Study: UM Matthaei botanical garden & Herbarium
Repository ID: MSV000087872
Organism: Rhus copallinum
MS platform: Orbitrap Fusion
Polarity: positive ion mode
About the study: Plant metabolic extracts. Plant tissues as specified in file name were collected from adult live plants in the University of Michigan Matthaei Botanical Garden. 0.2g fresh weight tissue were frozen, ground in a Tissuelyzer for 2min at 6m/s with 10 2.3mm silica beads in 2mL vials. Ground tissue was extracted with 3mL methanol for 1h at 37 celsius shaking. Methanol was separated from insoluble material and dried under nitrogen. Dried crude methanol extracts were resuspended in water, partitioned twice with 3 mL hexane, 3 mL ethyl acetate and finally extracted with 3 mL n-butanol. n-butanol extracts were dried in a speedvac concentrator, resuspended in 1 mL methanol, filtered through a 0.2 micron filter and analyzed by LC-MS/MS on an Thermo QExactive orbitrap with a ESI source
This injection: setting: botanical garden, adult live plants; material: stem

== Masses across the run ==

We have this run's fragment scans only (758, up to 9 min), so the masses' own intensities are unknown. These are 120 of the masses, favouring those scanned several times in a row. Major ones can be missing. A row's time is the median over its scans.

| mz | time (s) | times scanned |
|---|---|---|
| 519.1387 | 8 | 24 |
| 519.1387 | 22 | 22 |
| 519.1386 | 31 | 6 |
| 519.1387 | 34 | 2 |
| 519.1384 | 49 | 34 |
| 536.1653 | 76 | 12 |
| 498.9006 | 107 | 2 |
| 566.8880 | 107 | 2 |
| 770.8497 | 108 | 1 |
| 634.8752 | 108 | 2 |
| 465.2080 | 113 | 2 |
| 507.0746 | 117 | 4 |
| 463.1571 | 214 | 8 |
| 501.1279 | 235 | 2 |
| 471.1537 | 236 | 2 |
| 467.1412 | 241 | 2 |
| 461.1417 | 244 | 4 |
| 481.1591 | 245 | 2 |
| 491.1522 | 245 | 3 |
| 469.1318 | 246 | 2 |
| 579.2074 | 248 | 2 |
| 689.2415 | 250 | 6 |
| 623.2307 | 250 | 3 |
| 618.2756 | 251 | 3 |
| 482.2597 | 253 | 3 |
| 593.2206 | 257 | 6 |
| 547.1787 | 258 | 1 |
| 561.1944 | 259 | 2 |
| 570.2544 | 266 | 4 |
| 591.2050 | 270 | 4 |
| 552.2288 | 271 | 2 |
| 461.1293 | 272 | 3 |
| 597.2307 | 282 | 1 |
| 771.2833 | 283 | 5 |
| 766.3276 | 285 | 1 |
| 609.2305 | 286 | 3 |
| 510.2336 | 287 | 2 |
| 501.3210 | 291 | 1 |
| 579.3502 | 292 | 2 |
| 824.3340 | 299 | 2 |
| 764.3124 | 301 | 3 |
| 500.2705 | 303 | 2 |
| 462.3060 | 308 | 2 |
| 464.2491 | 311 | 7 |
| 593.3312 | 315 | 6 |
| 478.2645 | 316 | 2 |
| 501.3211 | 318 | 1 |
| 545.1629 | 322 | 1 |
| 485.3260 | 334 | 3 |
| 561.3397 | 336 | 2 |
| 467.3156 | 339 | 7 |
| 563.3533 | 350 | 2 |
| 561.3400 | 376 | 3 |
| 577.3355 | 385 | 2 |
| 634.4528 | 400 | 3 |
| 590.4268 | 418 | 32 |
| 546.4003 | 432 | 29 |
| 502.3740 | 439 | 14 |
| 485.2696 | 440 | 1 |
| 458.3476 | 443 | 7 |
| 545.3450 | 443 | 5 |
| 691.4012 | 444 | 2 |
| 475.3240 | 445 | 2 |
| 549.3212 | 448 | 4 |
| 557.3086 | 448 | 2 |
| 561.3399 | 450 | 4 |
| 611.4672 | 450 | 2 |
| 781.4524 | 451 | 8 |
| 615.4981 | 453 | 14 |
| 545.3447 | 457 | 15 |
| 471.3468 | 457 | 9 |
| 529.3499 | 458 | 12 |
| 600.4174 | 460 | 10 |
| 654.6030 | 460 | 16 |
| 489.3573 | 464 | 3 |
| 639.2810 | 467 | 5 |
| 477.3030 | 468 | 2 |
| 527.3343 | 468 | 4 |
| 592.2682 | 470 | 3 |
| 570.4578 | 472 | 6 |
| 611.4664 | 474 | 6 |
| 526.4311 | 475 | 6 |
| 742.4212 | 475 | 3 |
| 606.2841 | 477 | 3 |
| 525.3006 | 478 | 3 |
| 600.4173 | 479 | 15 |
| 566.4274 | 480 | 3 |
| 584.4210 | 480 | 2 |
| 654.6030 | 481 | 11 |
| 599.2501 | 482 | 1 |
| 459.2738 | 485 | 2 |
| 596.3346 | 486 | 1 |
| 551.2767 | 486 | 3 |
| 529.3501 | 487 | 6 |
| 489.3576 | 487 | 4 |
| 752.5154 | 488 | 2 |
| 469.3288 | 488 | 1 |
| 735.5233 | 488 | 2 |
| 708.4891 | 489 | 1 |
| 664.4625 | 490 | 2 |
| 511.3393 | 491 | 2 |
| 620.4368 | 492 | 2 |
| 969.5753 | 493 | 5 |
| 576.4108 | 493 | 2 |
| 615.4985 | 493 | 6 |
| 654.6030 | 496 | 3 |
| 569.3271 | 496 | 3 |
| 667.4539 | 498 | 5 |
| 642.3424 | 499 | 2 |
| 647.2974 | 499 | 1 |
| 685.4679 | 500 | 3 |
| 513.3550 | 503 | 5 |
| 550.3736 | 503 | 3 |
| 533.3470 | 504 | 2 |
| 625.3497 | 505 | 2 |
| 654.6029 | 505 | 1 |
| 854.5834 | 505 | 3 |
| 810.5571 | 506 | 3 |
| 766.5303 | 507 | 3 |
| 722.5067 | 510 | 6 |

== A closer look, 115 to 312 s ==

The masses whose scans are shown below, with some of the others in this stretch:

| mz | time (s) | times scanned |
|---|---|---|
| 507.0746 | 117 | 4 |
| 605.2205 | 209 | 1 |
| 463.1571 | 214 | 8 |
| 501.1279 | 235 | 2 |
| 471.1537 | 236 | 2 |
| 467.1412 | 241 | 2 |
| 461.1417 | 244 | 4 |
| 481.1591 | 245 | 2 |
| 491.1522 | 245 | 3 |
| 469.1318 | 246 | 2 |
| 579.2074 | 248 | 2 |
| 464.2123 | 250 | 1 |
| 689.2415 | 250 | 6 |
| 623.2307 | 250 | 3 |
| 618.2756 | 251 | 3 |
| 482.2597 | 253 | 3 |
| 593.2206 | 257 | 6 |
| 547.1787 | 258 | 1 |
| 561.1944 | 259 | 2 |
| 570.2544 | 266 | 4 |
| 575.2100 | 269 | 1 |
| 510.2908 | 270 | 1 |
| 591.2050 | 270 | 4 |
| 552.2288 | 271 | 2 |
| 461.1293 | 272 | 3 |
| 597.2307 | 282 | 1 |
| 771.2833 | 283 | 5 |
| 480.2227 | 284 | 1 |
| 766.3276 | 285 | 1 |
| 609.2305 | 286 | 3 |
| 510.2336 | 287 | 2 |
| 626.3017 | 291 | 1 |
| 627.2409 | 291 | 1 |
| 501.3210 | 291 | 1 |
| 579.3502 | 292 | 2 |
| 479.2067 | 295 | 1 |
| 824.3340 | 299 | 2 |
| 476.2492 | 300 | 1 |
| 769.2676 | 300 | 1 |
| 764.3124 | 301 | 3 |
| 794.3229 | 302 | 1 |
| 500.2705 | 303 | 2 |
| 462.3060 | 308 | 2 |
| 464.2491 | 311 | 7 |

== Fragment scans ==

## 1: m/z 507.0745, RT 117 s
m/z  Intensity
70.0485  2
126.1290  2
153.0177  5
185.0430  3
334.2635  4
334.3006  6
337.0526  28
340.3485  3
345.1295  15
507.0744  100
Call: Composition C20H20NaO14+; not identified further. Confidence 1.00.
Peaks:
  507.0744 = precursor
  337.0526 = C13H14NaO9+
  185.0430 = C6H10NaO5+
  153.0177 = C7H5O4+
Chance of each structure for C20H20O14 [M+Na]+:
  O=C(OCC1OC(OC(=O)c2cc(O)c(O)c(O)c2)C(O)C(O)C1O)c1cc(O)c(O)c(O)c1 13%
  O=CC(O)(COC(=O)c1cc(O)c(O)c(O)c1)C(O)C(O)COC(=O)c1cc(O)c(O)c(O)c1 4%
  O=C(OCC(O)C(O)C(OC(=O)c1cc(O)c(O)c(O)c1)C(=O)CO)c1cc(O)c(O)c(O)c1 3%
  none of these 80%

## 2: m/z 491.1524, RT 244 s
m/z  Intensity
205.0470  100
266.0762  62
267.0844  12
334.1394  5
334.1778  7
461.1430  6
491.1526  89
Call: Ion C22H28NaO11+, likely [M+Na]+ of C22H28O11; structure open. Confidence 0.97.
Peaks:
  491.1526 = precursor
  461.1430 = C21H26NaO10+ (CH2O lost)
  267.0844 = C11H16NaO6+
  266.0762 = C11H15NaO6+•
  205.0470 = C9H10NaO4+
Chance of each structure for C22H28O11 [M+Na]+:
  COc1cc(C(=O)C(CO)Oc2c(OC)cc(C(O)C(O)CO)cc2OC)cc(OC)c1O (in silico) 19%
  none of these 81%

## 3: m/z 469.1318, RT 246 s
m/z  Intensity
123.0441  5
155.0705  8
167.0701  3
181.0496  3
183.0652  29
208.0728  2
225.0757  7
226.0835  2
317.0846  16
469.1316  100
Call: Ion C19H26NaO12+, likely [M+Na]+ of C19H26O12; structure open. Confidence 0.97.
Peaks:
  469.1316 = precursor
  317.0846 = C11H18NaO9+
  225.0757 = C11H13O5+
  183.0652 = C9H11O4+
  181.0496 = C9H9O4+
  167.0701 = C9H11O3+
  155.0705 = C8H11O3+
  123.0441 = C7H7O2+

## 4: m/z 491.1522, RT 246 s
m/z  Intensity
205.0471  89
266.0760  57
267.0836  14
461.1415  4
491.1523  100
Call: Ion C22H28NaO11+, likely [M+Na]+ of C22H28O11; structure open. Confidence 0.98.
Peaks:
  491.1523 = precursor
  461.1415 = C21H26NaO10+ (CH2O lost)
  267.0836 = C11H16NaO6+
  266.0760 = C11H15NaO6+•
  205.0471 = C9H10NaO4+
Chance of each structure for C22H28O11 [M+Na]+:
  COc1cc(C(=O)C(CO)Oc2c(OC)cc(C(O)C(O)CO)cc2OC)cc(OC)c1O (in silico) 19%
  none of these 81%

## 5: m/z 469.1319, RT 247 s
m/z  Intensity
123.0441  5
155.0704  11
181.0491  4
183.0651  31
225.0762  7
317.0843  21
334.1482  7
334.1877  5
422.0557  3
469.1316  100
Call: Ion C19H26NaO12+, likely [M+Na]+ of C19H26O12; structure open. Confidence 0.95.
Peaks:
  469.1316 = precursor
  317.0843 = C11H18NaO9+
  225.0762 = C11H13O5+
  183.0651 = C9H11O4+
  181.0491 = C9H9O4+
  155.0704 = C8H11O3+
  123.0441 = C7H7O2+

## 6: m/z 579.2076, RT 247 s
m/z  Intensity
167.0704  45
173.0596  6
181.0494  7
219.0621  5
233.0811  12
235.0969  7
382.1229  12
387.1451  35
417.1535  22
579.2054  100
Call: Composition C28H35O13+; not identified further. Confidence 1.00. Class: Lignan glycosides.
Peaks:
  579.2054 = precursor
  417.1535 = C22H25O8+
  387.1451 = C21H23O7+
  235.0969 = C13H15O4+
  233.0811 = C13H13O4+
  181.0494 = C9H9O4+
  173.0596 = C11H9O2+
  167.0704 = C9H11O3+
Chance of each structure for C28H36O14 [M+H-H2O]+:
  COc1cc(C2OCC3(OC4OC(CO)C(O)C(O)C4O)C(c4cc(OC)c(O)c(OC)c4)OCC23)cc(OC)c1O 15%
  none of these 85%

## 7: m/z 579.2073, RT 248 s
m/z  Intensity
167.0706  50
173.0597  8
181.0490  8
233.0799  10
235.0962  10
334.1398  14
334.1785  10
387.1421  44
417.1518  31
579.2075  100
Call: Composition C28H35O13+; not identified further. Confidence 1.00. Class: Lignan glycosides.
Peaks:
  579.2075 = precursor
  334.1785 = C19H26O5+•
  334.1398 = C18H22O6+•
  235.0962 = C13H15O4+
  233.0799 = C13H13O4+
  181.0490 = C9H9O4+
  173.0597 = C11H9O2+
  167.0706 = C9H11O3+
Chance of each structure for C28H36O14 [M+H-H2O]+:
  COc1cc(C2OCC3(OC4OC(CO)C(O)C(O)C4O)C(c4cc(OC)c(O)c(OC)c4)OCC23)cc(OC)c1O 15%
  none of these 85%

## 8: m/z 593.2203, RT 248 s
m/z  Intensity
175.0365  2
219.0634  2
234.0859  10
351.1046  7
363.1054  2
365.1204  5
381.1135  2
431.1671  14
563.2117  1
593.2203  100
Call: Ion C27H38NaO13+, likely [M+Na]+ of C27H38O13; structure open. Confidence 0.99.
Peaks:
  593.2203 = precursor
  563.2117 = C26H36NaO12+ (CH2O lost)
  431.1671 = C21H28NaO8+
  365.1204 = C16H22NaO8+
  363.1054 = C16H20NaO8+
  351.1046 = C15H20NaO8+
  234.0859 = C11H15NaO4+•
  219.0634 = C10H12NaO4+
  175.0365 = C8H8NaO3+
Chance of each structure for C27H38O13 [M+Na]+:
  COc1cc(C(O)C(CO)Oc2c(OC)cc(CCCO)cc2OC)ccc1OC1OC(CO)C(O)C(O)C1O 43%
  none of these 57%

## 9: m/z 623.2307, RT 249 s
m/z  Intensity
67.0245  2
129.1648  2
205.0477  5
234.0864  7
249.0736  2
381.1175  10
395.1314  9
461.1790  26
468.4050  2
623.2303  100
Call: Ion C28H40NaO14+, likely [M+Na]+ of C28H40O14; structure open. Confidence 0.98.
Peaks:
  623.2303 = precursor
  461.1790 = C22H30NaO9+
  395.1314 = C17H24NaO9+
  249.0736 = C11H14NaO5+
  234.0864 = C11H15NaO4+•
  205.0477 = C9H10NaO4+
  129.1648 = C9H21+
Chance of each structure for C28H40O14 [M+Na]+:
  COc1cc(CCCO)cc(OC)c1OC(CO)C(O)c1cc(OC)c(OC2OC(CO)C(O)C(O)C2O)c(OC)c1 (in silico) 16%
  none of these 84%

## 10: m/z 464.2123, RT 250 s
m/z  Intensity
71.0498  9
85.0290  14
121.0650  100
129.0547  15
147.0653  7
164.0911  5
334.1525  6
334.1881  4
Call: Ion C20H34NO11+, likely [M+NH4]+ of C20H30O11; structure open. Confidence 0.98.
Peaks:
  334.1881 = C15H28NO7+
  164.0911 = C6H14NO4+
  147.0653 = C6H11O4+
  129.0547 = C6H9O3+
  121.0650 = C8H9O+
  85.0290 = C4H5O2+
  71.0498 = C4H7O+
Chance of each structure for C20H30O11 [M+NH4]+:
  COc1ccccc1COC1OC(COC2OC(C)C(O)C(O)C2O)C(O)C(O)C1O (in silico) 7%
  CC1OC(OCC2OC(Oc3ccc(CCO)cc3)C(O)C(O)C2O)C(O)C(O)C1O 6%
  none of these 87%

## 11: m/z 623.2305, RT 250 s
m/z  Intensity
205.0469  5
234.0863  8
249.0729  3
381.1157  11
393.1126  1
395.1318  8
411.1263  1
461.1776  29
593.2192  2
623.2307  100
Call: Ion C28H40NaO14+, likely [M+Na]+ of C28H40O14; structure open. Confidence 0.99. Class: Lignan glycosides.
Peaks:
  623.2307 = precursor
  593.2192 = C27H38NaO13+ (CH2O lost)
  461.1776 = C22H30NaO9+
  411.1263 = C17H24NaO10+
  395.1318 = C17H24NaO9+
  381.1157 = C16H22NaO9+
  249.0729 = C11H14NaO5+
  234.0863 = C11H15NaO4+•
  205.0469 = C9H10NaO4+
Chance of each structure for C28H40O14 [M+Na]+:
  COc1cc(CCCO)cc(OC)c1OC(CO)C(O)c1cc(OC)c(OC2OC(CO)C(O)C(O)C2O)c(OC)c1 (in silico) 16%
  none of these 84%

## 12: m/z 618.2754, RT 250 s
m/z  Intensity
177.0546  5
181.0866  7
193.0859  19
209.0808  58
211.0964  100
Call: Appears at about the same time as scan 9, and together they fit one molecule, C28H40O14, as [M+Na]+ there and [M+NH4]+ here. That would make the ion C28H44NO14+.
Peaks:
  211.0964 = C11H15O4+
  209.0808 = C11H13O4+
  193.0859 = C11H13O3+
  181.0866 = C10H13O3+
  177.0546 = C10H9O3+
Chance of each structure for C28H40O14 [M+NH4]+:
  COc1cc(C(OC2OC(CO)C(O)C(O)C2O)C(CO)Oc2c(OC)cc(CCCO)cc2OC)cc(OC)c1O (in silico) 6%
  COc1cc(CCCO)cc(OC)c1OC(CO)C(O)c1cc(OC)c(OC2OC(CO)C(O)C(O)C2O)c(OC)c1 (in silico) 4%
  COc1cc(C(O)C(COC2OC(CO)C(O)C(O)C2O)Oc2c(OC)cc(CCCO)cc2OC)cc(OC)c1O (in silico) 3%
  none of these 87%

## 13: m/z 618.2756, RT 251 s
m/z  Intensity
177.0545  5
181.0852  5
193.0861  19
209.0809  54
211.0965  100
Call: Appears at about the same time as scan 9, and together they fit one molecule, C28H40O14, as [M+Na]+ there and [M+NH4]+ here. That would make the ion C28H44NO14+.
Peaks:
  211.0965 = C11H15O4+
  209.0809 = C11H13O4+
  193.0861 = C11H13O3+
  181.0852 = C10H13O3+
  177.0545 = C10H9O3+
Chance of each structure for C28H40O14 [M+NH4]+:
  COc1cc(C(OC2OC(CO)C(O)C(O)C2O)C(CO)Oc2c(OC)cc(CCCO)cc2OC)cc(OC)c1O (in silico) 6%
  COc1cc(CCCO)cc(OC)c1OC(CO)C(O)c1cc(OC)c(OC2OC(CO)C(O)C(O)C2O)c(OC)c1 (in silico) 4%
  COc1cc(C(O)C(COC2OC(CO)C(O)C(O)C2O)Oc2c(OC)cc(CCCO)cc2OC)cc(OC)c1O (in silico) 3%
  none of these 87%

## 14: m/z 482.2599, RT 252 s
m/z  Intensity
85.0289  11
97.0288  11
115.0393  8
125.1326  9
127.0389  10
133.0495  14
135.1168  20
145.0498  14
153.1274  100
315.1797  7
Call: Ion C21H40NO11+, likely [M+NH4]+ of C21H36O11; structure open. Confidence 0.97.
Peaks:
  315.1797 = C16H27O6+
  153.1274 = C10H17O+
  145.0498 = C6H9O4+
  135.1168 = C10H15+
  133.0495 = C5H9O4+
  127.0389 = C6H7O3+
  125.1326 = C9H17+
  115.0393 = C5H7O3+
  97.0288 = C5H5O2+
  85.0289 = C4H5O2+

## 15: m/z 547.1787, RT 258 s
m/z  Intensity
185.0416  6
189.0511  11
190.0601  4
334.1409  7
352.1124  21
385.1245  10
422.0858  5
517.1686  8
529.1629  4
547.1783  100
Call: Ion C25H32NaO12+, likely [M+Na]+ of C25H32O12; structure open. Confidence 0.96.
Peaks:
  547.1783 = precursor
  517.1686 = C24H30NaO11+ (CH2O lost)
  422.0858 = C19H18O11+•
  385.1245 = C19H22NaO7+
  352.1124 = C15H21NaO8+•
  334.1409 = C18H22O6+•
  190.0601 = C9H11NaO3+•
  185.0416 = C6H10NaO5+
Chance of each structure for C25H32O12 [M+Na]+:
  COc1cc(C(=O)C(CO)Oc2ccc(CCCO)cc2OC2OC(CO)C(O)C(O)C2O)ccc1O (in silico) 17%
  none of these 83%

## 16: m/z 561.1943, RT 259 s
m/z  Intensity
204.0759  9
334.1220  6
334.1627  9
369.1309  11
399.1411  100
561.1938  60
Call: Ion C26H34NaO12+, likely [M+Na]+ of C26H34O12; structure open. Confidence 0.97.
Peaks:
  561.1938 = precursor
  399.1411 = C20H24NaO7+
  369.1309 = C19H22NaO6+
Chance of each structure for C26H34O12 [M+Na]+:
  COc1cc(CCCO)ccc1OC(CO)C(=O)c1ccc(OC2OC(CO)C(O)C(O)C2O)c(OC)c1 (in silico) 14%
  none of these 86%

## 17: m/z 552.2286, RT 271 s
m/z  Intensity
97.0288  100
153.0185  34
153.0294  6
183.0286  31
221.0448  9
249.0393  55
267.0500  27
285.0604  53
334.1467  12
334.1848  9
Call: Ion C23H38NO14+, likely [M+NH4]+ of C23H34O14; structure open. Confidence 0.95.
Peaks:
  334.1848 = C15H28NO7+
  285.0604 = C12H13O8+
  267.0500 = C12H11O7+
  249.0393 = C12H9O6+
  221.0448 = C11H9O5+
  183.0286 = C8H7O5+
  153.0185 = C7H5O4+
  97.0288 = C5H5O2+

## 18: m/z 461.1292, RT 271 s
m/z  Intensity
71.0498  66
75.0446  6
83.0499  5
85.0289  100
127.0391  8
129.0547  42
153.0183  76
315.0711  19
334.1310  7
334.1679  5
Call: Composition C19H25O13+; not identified further. Confidence 0.99.
Peaks:
  315.0711 = C13H15O9+
  153.0183 = C7H5O4+
  129.0547 = C6H9O3+
  127.0391 = C6H7O3+
  85.0289 = C4H5O2+
  83.0499 = C5H7O+
  75.0446 = C3H7O2+
  71.0498 = C4H7O+
Chance of each structure for C19H26O14 [M+H-H2O]+:
  CC1OC(OCC2OC(OC(=O)c3cc(O)c(O)c(O)c3)C(O)C(O)C2O)C(O)C(O)C1O 16%
  none of these 84%

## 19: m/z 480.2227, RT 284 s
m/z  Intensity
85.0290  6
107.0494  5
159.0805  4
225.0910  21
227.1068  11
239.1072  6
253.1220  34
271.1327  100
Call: Ion C24H34NO9+, likely [M+NH4]+ of C24H30O9; structure open. Confidence 0.86.
Peaks:
  271.1327 = C17H19O3+
  253.1220 = C17H17O2+
  239.1072 = C16H15O2+
  227.1068 = C15H15O2+
  225.0910 = C15H13O2+
  159.0805 = C11H11O+
  107.0494 = C7H7O+
  85.0290 = C4H5O2+
Chance of each structure for C24H30O9 [M+NH4]+:
  OCCCc1ccc2c(c1)C(CO)C(c1ccc(OC3OC(CO)C(O)C(O)C3O)cc1)O2 9%
  OCCCc1ccc2c(c1)C(COC1OC(CO)C(O)C(O)C1O)C(c1ccc(O)cc1)O2 (in silico) 5%
  none of these 86%

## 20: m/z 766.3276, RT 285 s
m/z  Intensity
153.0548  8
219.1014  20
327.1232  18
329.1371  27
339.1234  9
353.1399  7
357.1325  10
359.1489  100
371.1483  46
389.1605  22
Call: Ion C37H52NO16+, likely [M+NH4]+ of C37H48O16; structure open. Confidence 0.97. Class: 2-arylbenzofuran flavonoids.
Peaks:
  389.1605 = C21H25O7+
  371.1483 = C21H23O6+
  359.1489 = C20H23O6+
  357.1325 = C20H21O6+
  353.1399 = C21H21O5+
  339.1234 = C20H19O5+
  329.1371 = C19H21O5+
  327.1232 = C19H19O5+
  219.1014 = C13H15O3+
  153.0548 = C8H9O3+

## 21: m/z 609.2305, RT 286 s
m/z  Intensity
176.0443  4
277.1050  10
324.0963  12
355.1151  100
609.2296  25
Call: Ion C31H38NaO11+, likely [M+Na]+ of C31H38O11; structure open. Confidence 0.97.
Peaks:
  609.2296 = precursor
  355.1151 = C18H20NaO6+
  324.0963 = C17H17NaO5+•
  277.1050 = C13H18NaO5+

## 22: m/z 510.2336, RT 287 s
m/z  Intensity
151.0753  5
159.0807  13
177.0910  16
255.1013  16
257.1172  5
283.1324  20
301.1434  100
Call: Tentatively COc1cc(C2Oc3c(OC)cc(CCCO)cc3C2COC2OC(CO)C(O)C2O)ccc1O or a related isomer (C25H32O10, [M+NH4]+). Confidence 0.52. Class: 2-arylbenzofuran flavonoids.
Peaks:
  301.1434 = C18H21O4+
  283.1324 = C18H19O3+
  257.1172 = C16H17O3+
  255.1013 = C16H15O3+
  177.0910 = C11H13O2+
  159.0807 = C11H11O+
  151.0753 = C9H11O2+

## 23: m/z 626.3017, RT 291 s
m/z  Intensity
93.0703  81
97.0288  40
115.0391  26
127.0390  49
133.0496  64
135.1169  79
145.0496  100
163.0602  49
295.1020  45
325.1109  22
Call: Composition C27H48NO15+; not identified further. Confidence 1.00. Class: Prenol lipids.
Peaks:
  325.1109 = C22H15NO2+•
  295.1020 = C11H19O9+
  163.0602 = C6H11O5+
  145.0496 = C6H9O4+
  135.1169 = C10H15+
  133.0496 = C5H9O4+
  127.0390 = C6H7O3+
  115.0391 = C5H7O3+
  97.0288 = C5H5O2+
  93.0703 = C7H9+

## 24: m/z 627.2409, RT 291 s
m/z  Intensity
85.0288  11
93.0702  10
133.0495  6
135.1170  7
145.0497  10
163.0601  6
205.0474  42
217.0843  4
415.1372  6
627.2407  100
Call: Tentative composition C31H40NaO12+. Confidence 0.71.
Peaks:
  627.2407 = precursor
  217.0843 = C11H14NaO3+
  205.0474 = C9H10NaO4+
  163.0601 = C6H11O5+
  145.0497 = C6H9O4+
  135.1170 = C10H15+
  133.0495 = C5H9O4+
  93.0702 = C7H9+
  85.0288 = C4H5O2+

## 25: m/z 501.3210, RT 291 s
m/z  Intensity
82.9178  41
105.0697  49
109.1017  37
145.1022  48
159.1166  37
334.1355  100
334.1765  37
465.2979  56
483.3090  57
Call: Tentative composition C30H45O6+. Confidence 0.77.
Peaks:
  483.3090 = C30H43O5+ (H2O lost)
  334.1765 = C19H26O5+•
  159.1166 = C12H15+
  145.1022 = C11H13+
  109.1017 = C8H13+
  105.0697 = C8H9+
Chance of each structure for C30H44O6 [M+H]+:
  CC1CC2OC3(OC2C(C)(C)O)C1C1(C)CC(O)C24CC25CCC(=O)C(C)(C)C5CC=C4C1(C)C3O 11%
  none of these 89%

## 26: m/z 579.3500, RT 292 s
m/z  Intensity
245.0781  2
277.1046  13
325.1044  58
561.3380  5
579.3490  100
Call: Formula: undetermined. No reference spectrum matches.

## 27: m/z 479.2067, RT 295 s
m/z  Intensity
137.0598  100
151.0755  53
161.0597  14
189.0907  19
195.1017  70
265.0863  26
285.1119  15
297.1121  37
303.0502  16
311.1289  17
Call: Tentative composition C28H31O7+. Confidence 0.81.
Peaks:
  311.1289 = C19H19O4+
  303.0502 = C15H11O7+
  297.1121 = C18H17O4+
  285.1119 = C17H17O4+
  265.0863 = C17H13O3+
  195.1017 = C11H15O3+
  189.0907 = C12H13O2+
  161.0597 = C10H9O2+
  151.0755 = C9H11O2+
  137.0598 = C8H9O2+

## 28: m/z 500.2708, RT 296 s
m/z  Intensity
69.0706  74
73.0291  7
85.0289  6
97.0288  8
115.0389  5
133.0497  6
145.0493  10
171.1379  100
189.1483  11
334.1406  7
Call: Ion C21H42NO12+, likely [M+NH4]+ of C21H38O12; structure open. Confidence 0.72.
Peaks:
  189.1483 = C10H21O3+
  171.1379 = C10H19O2+
  145.0493 = C6H9O4+
  133.0497 = C5H9O4+
  115.0389 = C5H7O3+
  97.0288 = C5H5O2+
  85.0289 = C4H5O2+
  73.0291 = C3H5O2+
  69.0706 = C5H9+
Chance of each structure for C21H38O12 [M+NH4]+:
  COC(=O)CCCCCCCCOC1OC(CO)C(O)C(O)C1OC1OCC(O)C(O)C1O 14%
  CC(C)CC(=O)OCCC(C)(C)OC1OC(COC2OCC(O)C(O)C2O)C(O)C(O)C1O 8%
  none of these 78%

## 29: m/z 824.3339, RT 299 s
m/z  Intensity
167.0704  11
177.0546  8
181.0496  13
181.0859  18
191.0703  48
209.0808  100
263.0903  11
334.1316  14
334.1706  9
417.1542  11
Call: Ion C39H54NO18+, likely [M+NH4]+ of C39H50O18; structure open. Confidence 0.94. Class: Lignan glycosides.
Peaks:
  417.1542 = C22H25O8+
  263.0903 = C14H15O5+
  209.0808 = C11H13O4+
  191.0703 = C11H11O3+
  181.0859 = C10H13O3+
  181.0496 = C9H9O4+
  177.0546 = C10H9O3+
  167.0704 = C9H11O3+
Chance of each structure for C39H50O18 [M+NH4]+:
  COc1cc(C2OCC3C(c4cc(OC)c(OC(CO)C(O)c5cc(OC)c(OC6OC(CO)C(O)C(O)C6O)c(OC)c5)c(OC)c4)OCC23)cc(OC)c1O 9%
  COc1cc(C(O)C(CO)Oc2c(OC)cc(C3OCC4C(c5cc(OC)c(OC6OC(CO)C(O)C(O)C6O)c(OC)c5)OCC34)cc2OC)cc(OC)c1O 7%
  none of these 84%

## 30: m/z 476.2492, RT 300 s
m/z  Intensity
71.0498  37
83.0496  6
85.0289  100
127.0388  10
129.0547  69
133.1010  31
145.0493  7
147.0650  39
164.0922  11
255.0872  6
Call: Ion C22H38NO10+, likely [M+NH4]+ of C22H34O10; structure open. Confidence 1.00.
Peaks:
  255.0872 = C12H15O6+
  164.0922 = C6H14NO4+
  147.0650 = C6H11O4+
  145.0493 = C6H9O4+
  133.1010 = C10H13+
  129.0547 = C6H9O3+
  127.0388 = C6H7O3+
  85.0289 = C4H5O2+
  83.0496 = C5H7O+
  71.0498 = C4H7O+

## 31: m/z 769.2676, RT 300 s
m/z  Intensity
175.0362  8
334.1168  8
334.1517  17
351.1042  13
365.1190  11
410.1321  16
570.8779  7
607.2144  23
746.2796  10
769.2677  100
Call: Tentative composition C37H46NaO16+. Confidence 0.73.
Peaks:
  769.2677 = precursor
  746.2796 = C37H46O16+•
  607.2144 = C31H36NaO11+
  365.1190 = C25H17O3+
  351.1042 = C15H20NaO8+
  334.1168 = C19H19NaO4+•
  175.0362 = C8H8NaO3+

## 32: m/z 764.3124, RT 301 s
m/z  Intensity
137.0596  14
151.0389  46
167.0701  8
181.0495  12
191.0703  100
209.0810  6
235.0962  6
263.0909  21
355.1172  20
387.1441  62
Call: Tentatively COc1cc(C2OC(c3cc(OC)c(OC(CO)C(O)c4ccc(OC5OC(CO)C(O)C(O)C5O)c(OC)c4)c(OC)c3)C3COCC23)ccc1O or a related isomer (C37H46O16, [M+NH4]+). Confidence 0.52. Class: Lignan glycosides.
Peaks:
  387.1441 = C21H23O7+
  355.1172 = C20H19O6+
  263.0909 = C14H15O5+
  235.0962 = C13H15O4+
  209.0810 = C11H13O4+
  191.0703 = C11H11O3+
  181.0495 = C9H9O4+
  167.0701 = C9H11O3+
  151.0389 = C8H7O3+
  137.0596 = C8H9O2+

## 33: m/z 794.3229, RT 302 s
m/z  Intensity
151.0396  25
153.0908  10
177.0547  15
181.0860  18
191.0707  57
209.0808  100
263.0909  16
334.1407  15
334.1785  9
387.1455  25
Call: Tentatively COc1cc(C(O)C(CO)Oc2c(OC)cc(C3OC(c4cc(OC)c(O)c(OC)c4)C4COCC34)cc2OC)ccc1OC1OC(CO)C(O)C(O)C1O or a related isomer (C38H48O17, [M+NH4]+). Confidence 0.52.
Peaks:
  387.1455 = C21H23O7+
  334.1407 = C18H22O6+•
  263.0909 = C14H15O5+
  209.0808 = C11H13O4+
  191.0707 = C11H11O3+
  181.0860 = C10H13O3+
  177.0547 = C10H9O3+
  153.0908 = C9H13O2+
  151.0396 = C8H7O3+

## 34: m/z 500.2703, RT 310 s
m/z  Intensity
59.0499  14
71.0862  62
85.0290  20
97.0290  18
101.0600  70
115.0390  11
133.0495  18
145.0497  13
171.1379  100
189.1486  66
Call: Ion C21H42NO12+, likely [M+NH4]+ of C21H38O12; structure open. Confidence 0.85.
Peaks:
  189.1486 = C10H21O3+
  171.1379 = C10H19O2+
  145.0497 = C6H9O4+
  133.0495 = C5H9O4+
  115.0390 = C5H7O3+
  101.0600 = C5H9O2+
  97.0290 = C5H5O2+
  85.0290 = C4H5O2+
  71.0862 = C5H11+
  59.0499 = C3H7O+
Chance of each structure for C21H38O12 [M+NH4]+:
  COC(=O)CCCCCCCCOC1OC(CO)C(O)C(O)C1OC1OCC(O)C(O)C1O 36%
  COC(=O)CCCCCCCCOC1OC(CO)C(O)C(O)C1(O)C1OCC(O)C(O)C1O 9%
  COC(=O)CCCCCCCCOC1OC(CO)C(O)C(O)C1OC1OC(CO)C(O)C1O 7%
  none of these 48%

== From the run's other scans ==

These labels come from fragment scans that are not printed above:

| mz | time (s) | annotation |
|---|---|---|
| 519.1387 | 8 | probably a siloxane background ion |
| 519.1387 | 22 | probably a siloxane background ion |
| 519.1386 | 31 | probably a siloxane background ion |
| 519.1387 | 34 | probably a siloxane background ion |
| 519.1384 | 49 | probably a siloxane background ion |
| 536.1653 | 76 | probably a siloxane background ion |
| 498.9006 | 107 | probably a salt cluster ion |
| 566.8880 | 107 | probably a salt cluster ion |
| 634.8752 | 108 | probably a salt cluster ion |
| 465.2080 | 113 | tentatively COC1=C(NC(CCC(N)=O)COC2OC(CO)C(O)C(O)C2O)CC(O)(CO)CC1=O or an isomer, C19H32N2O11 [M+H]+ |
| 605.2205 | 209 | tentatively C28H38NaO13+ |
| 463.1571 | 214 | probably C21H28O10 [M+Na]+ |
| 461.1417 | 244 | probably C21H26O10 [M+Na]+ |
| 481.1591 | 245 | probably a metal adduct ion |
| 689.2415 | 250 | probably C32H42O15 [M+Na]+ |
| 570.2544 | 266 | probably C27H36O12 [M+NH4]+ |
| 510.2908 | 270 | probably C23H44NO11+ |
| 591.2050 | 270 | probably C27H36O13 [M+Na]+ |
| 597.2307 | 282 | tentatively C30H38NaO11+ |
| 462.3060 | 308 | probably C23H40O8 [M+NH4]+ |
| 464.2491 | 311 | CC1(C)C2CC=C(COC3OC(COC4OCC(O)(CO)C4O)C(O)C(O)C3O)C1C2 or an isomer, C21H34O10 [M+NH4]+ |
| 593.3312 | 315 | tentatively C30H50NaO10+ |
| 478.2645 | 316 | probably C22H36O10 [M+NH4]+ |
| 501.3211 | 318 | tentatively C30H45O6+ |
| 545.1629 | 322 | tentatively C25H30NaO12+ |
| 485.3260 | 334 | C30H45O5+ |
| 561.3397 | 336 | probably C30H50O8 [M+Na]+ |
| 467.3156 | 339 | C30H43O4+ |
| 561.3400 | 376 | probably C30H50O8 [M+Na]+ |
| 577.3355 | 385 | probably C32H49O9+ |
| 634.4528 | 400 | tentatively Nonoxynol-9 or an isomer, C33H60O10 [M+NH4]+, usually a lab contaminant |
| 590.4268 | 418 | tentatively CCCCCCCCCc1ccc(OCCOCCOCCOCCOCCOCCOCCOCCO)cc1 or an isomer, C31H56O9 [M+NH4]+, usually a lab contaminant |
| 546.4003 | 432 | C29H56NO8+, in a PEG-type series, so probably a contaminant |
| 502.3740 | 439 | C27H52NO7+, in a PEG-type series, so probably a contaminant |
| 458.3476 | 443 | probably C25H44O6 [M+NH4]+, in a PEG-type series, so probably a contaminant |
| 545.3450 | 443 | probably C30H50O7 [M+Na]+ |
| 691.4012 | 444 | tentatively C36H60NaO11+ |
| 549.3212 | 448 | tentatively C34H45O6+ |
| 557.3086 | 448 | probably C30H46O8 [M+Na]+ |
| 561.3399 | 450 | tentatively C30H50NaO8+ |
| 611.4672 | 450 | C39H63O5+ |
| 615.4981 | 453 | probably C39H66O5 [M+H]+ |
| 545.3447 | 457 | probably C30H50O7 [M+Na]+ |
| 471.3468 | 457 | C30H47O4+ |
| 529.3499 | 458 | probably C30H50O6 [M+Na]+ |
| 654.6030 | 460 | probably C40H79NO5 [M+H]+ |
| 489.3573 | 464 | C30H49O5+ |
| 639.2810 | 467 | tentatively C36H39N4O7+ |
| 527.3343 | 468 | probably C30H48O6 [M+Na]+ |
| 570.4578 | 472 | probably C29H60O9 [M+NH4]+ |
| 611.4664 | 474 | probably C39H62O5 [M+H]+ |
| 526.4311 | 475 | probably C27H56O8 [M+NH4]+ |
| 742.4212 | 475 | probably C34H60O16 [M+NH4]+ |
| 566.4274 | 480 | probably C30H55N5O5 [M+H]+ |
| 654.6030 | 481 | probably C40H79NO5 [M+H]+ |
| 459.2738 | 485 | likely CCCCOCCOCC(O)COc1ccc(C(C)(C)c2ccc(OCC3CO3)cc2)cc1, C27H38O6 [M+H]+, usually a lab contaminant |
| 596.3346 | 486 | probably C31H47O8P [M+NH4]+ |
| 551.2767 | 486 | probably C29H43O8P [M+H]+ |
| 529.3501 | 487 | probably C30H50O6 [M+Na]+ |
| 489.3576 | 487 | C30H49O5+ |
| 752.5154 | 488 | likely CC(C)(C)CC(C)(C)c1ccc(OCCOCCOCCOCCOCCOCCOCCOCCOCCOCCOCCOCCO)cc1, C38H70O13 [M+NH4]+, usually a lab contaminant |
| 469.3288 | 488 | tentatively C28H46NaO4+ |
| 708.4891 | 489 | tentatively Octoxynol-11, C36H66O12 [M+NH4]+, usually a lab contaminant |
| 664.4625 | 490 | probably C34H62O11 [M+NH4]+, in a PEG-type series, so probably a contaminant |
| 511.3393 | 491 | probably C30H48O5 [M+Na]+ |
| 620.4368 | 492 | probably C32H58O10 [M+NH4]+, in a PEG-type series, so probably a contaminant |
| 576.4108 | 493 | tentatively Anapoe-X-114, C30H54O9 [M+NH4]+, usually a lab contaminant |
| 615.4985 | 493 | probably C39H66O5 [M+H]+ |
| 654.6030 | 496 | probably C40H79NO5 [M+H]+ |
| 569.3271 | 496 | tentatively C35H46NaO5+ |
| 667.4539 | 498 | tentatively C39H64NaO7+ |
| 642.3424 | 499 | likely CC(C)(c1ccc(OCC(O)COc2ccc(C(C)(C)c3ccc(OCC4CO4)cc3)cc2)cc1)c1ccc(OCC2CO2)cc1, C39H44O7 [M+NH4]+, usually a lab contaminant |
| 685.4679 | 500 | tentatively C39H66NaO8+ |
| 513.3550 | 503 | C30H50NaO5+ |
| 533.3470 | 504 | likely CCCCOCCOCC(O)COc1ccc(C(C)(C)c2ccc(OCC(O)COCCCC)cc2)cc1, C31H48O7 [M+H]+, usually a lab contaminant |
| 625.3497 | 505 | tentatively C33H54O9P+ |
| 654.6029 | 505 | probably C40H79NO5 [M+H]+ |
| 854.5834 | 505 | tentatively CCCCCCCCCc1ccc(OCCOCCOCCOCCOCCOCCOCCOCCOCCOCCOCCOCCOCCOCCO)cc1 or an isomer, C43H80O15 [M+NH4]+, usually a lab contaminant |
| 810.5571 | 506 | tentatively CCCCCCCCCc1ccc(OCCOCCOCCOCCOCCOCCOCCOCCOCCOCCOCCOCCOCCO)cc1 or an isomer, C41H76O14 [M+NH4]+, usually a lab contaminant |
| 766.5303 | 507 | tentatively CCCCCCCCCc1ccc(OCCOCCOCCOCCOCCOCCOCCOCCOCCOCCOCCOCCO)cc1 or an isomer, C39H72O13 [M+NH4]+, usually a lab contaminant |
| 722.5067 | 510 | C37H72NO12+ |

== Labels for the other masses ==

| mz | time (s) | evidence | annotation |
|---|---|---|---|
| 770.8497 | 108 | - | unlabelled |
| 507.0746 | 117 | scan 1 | C20H20NaO14+ |
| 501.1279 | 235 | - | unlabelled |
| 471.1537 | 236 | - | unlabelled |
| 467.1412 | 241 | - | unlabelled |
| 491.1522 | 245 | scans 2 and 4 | probably C22H28O11 [M+Na]+ |
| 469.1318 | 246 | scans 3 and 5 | probably C19H26O12 [M+Na]+ |
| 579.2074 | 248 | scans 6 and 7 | C28H35O13+ |
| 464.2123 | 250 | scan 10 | probably C20H30O11 [M+NH4]+ |
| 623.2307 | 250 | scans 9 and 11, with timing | probably [M+Na]+ of the molecule that gives 618.2756 (C28H40O14) |
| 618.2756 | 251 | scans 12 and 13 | probably C28H40O14 [M+NH4]+ |
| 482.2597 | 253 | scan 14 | probably C21H36O11 [M+NH4]+ |
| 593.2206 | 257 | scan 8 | probably C27H38O13 [M+Na]+ |
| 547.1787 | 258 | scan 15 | probably C25H32O12 [M+Na]+ |
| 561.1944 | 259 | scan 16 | probably C26H34O12 [M+Na]+ |
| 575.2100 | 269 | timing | probably [M+Na]+ of the molecule that gives 570.2544 (C27H36O12) |
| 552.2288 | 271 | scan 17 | probably C23H34O14 [M+NH4]+ |
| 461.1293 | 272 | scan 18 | C19H25O13+ |
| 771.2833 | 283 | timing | probably [M+Na]+ of the molecule that gives 766.3276 (C37H48O16) |
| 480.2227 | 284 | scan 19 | probably C24H30O9 [M+NH4]+ |
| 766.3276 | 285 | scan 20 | probably C37H48O16 [M+NH4]+ |
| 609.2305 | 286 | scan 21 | probably C31H38O11 [M+Na]+ |
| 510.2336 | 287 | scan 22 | tentatively COc1cc(C2Oc3c(OC)cc(CCCO)cc3C2COC2OC(CO)C(O)C2O)ccc1O or an isomer, C25H32O10 [M+NH4]+ |
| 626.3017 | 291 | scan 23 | C27H48NO15+ |
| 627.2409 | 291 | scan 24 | tentatively C31H40NaO12+ |
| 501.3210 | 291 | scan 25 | tentatively C30H45O6+ |
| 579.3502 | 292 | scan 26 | unlabelled |
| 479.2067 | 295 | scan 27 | tentatively C28H31O7+ |
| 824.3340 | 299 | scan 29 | probably C39H50O18 [M+NH4]+ |
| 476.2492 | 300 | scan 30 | probably C22H34O10 [M+NH4]+ |
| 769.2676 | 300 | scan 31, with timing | probably [M+Na]+ of the molecule that gives 764.3124 (C37H46O16) |
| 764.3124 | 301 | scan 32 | tentatively COc1cc(C2OC(c3cc(OC)c(OC(CO)C(O)c4ccc(OC5OC(CO)C(O)C(O)C5O)c(OC)c4)c(OC)c3)C3COCC23)ccc1O or an isomer, C37H46O16 [M+NH4]+ |
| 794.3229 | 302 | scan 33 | tentatively COc1cc(C(O)C(CO)Oc2c(OC)cc(C3OC(c4cc(OC)c(O)c(OC)c4)C4COCC34)cc2OC)ccc1OC1OC(CO)C(O)C(O)C1O or an isomer, C38H48O17 [M+NH4]+ |
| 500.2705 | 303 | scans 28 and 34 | probably C21H38O12 [M+NH4]+ |
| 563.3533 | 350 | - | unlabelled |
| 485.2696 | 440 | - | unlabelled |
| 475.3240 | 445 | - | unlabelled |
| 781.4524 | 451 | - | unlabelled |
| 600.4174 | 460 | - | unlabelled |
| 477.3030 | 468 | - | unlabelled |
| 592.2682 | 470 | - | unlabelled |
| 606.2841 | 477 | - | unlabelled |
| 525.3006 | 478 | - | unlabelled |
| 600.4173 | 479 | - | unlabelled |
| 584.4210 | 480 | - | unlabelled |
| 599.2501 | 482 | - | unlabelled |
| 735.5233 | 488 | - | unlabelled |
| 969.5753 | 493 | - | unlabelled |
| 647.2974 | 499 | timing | probably [M+Na]+ of the molecule that gives 642.3424 (C39H44O7), usually a lab contaminant |
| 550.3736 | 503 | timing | probably [M+NH4]+ of the molecule that gives 533.3470 (C31H48O7), usually a lab contaminant |

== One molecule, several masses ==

- At 251 s, 2 masses probably come from one molecule, C28H40O14: 618.2756 [M+NH4]+ and 623.2307 [M+Na]+.
- At 266 s, 2 masses probably come from one molecule, C27H36O12: 570.2544 [M+NH4]+ and 575.2100 [M+Na]+.
- At 285 s, 2 masses probably come from one molecule, C37H48O16: 766.3276 [M+NH4]+ and 771.2833 [M+Na]+.
- At 301 s, 2 masses probably come from one molecule, tentatively COc1cc(C2OC(c3cc(OC)c(OC(CO)C(O)c4ccc(OC5OC(CO)C(O)C(O)C5O)c(OC)c4)c(OC)c3)C3COCC23)ccc1O or an isomer (C37H46O16): 764.3124 [M+NH4]+ and 769.2676 [M+Na]+.
- At 499 s, 2 masses probably come from one molecule, likely CC(C)(c1ccc(OCC(O)COc2ccc(C(C)(C)c3ccc(OCC4CO4)cc3)cc2)cc1)c1ccc(OCC2CO2)cc1 (C39H44O7), usually a lab contaminant: 642.3424 [M+NH4]+ and 647.2974 [M+Na]+.
- At 504 s, 2 masses probably come from one molecule, likely CCCCOCCOCC(O)COc1ccc(C(C)(C)c2ccc(OCC(O)COCCCC)cc2)cc1 (C31H48O7), usually a lab contaminant: 533.3470 [M+H]+ and 550.3736 [M+NH4]+.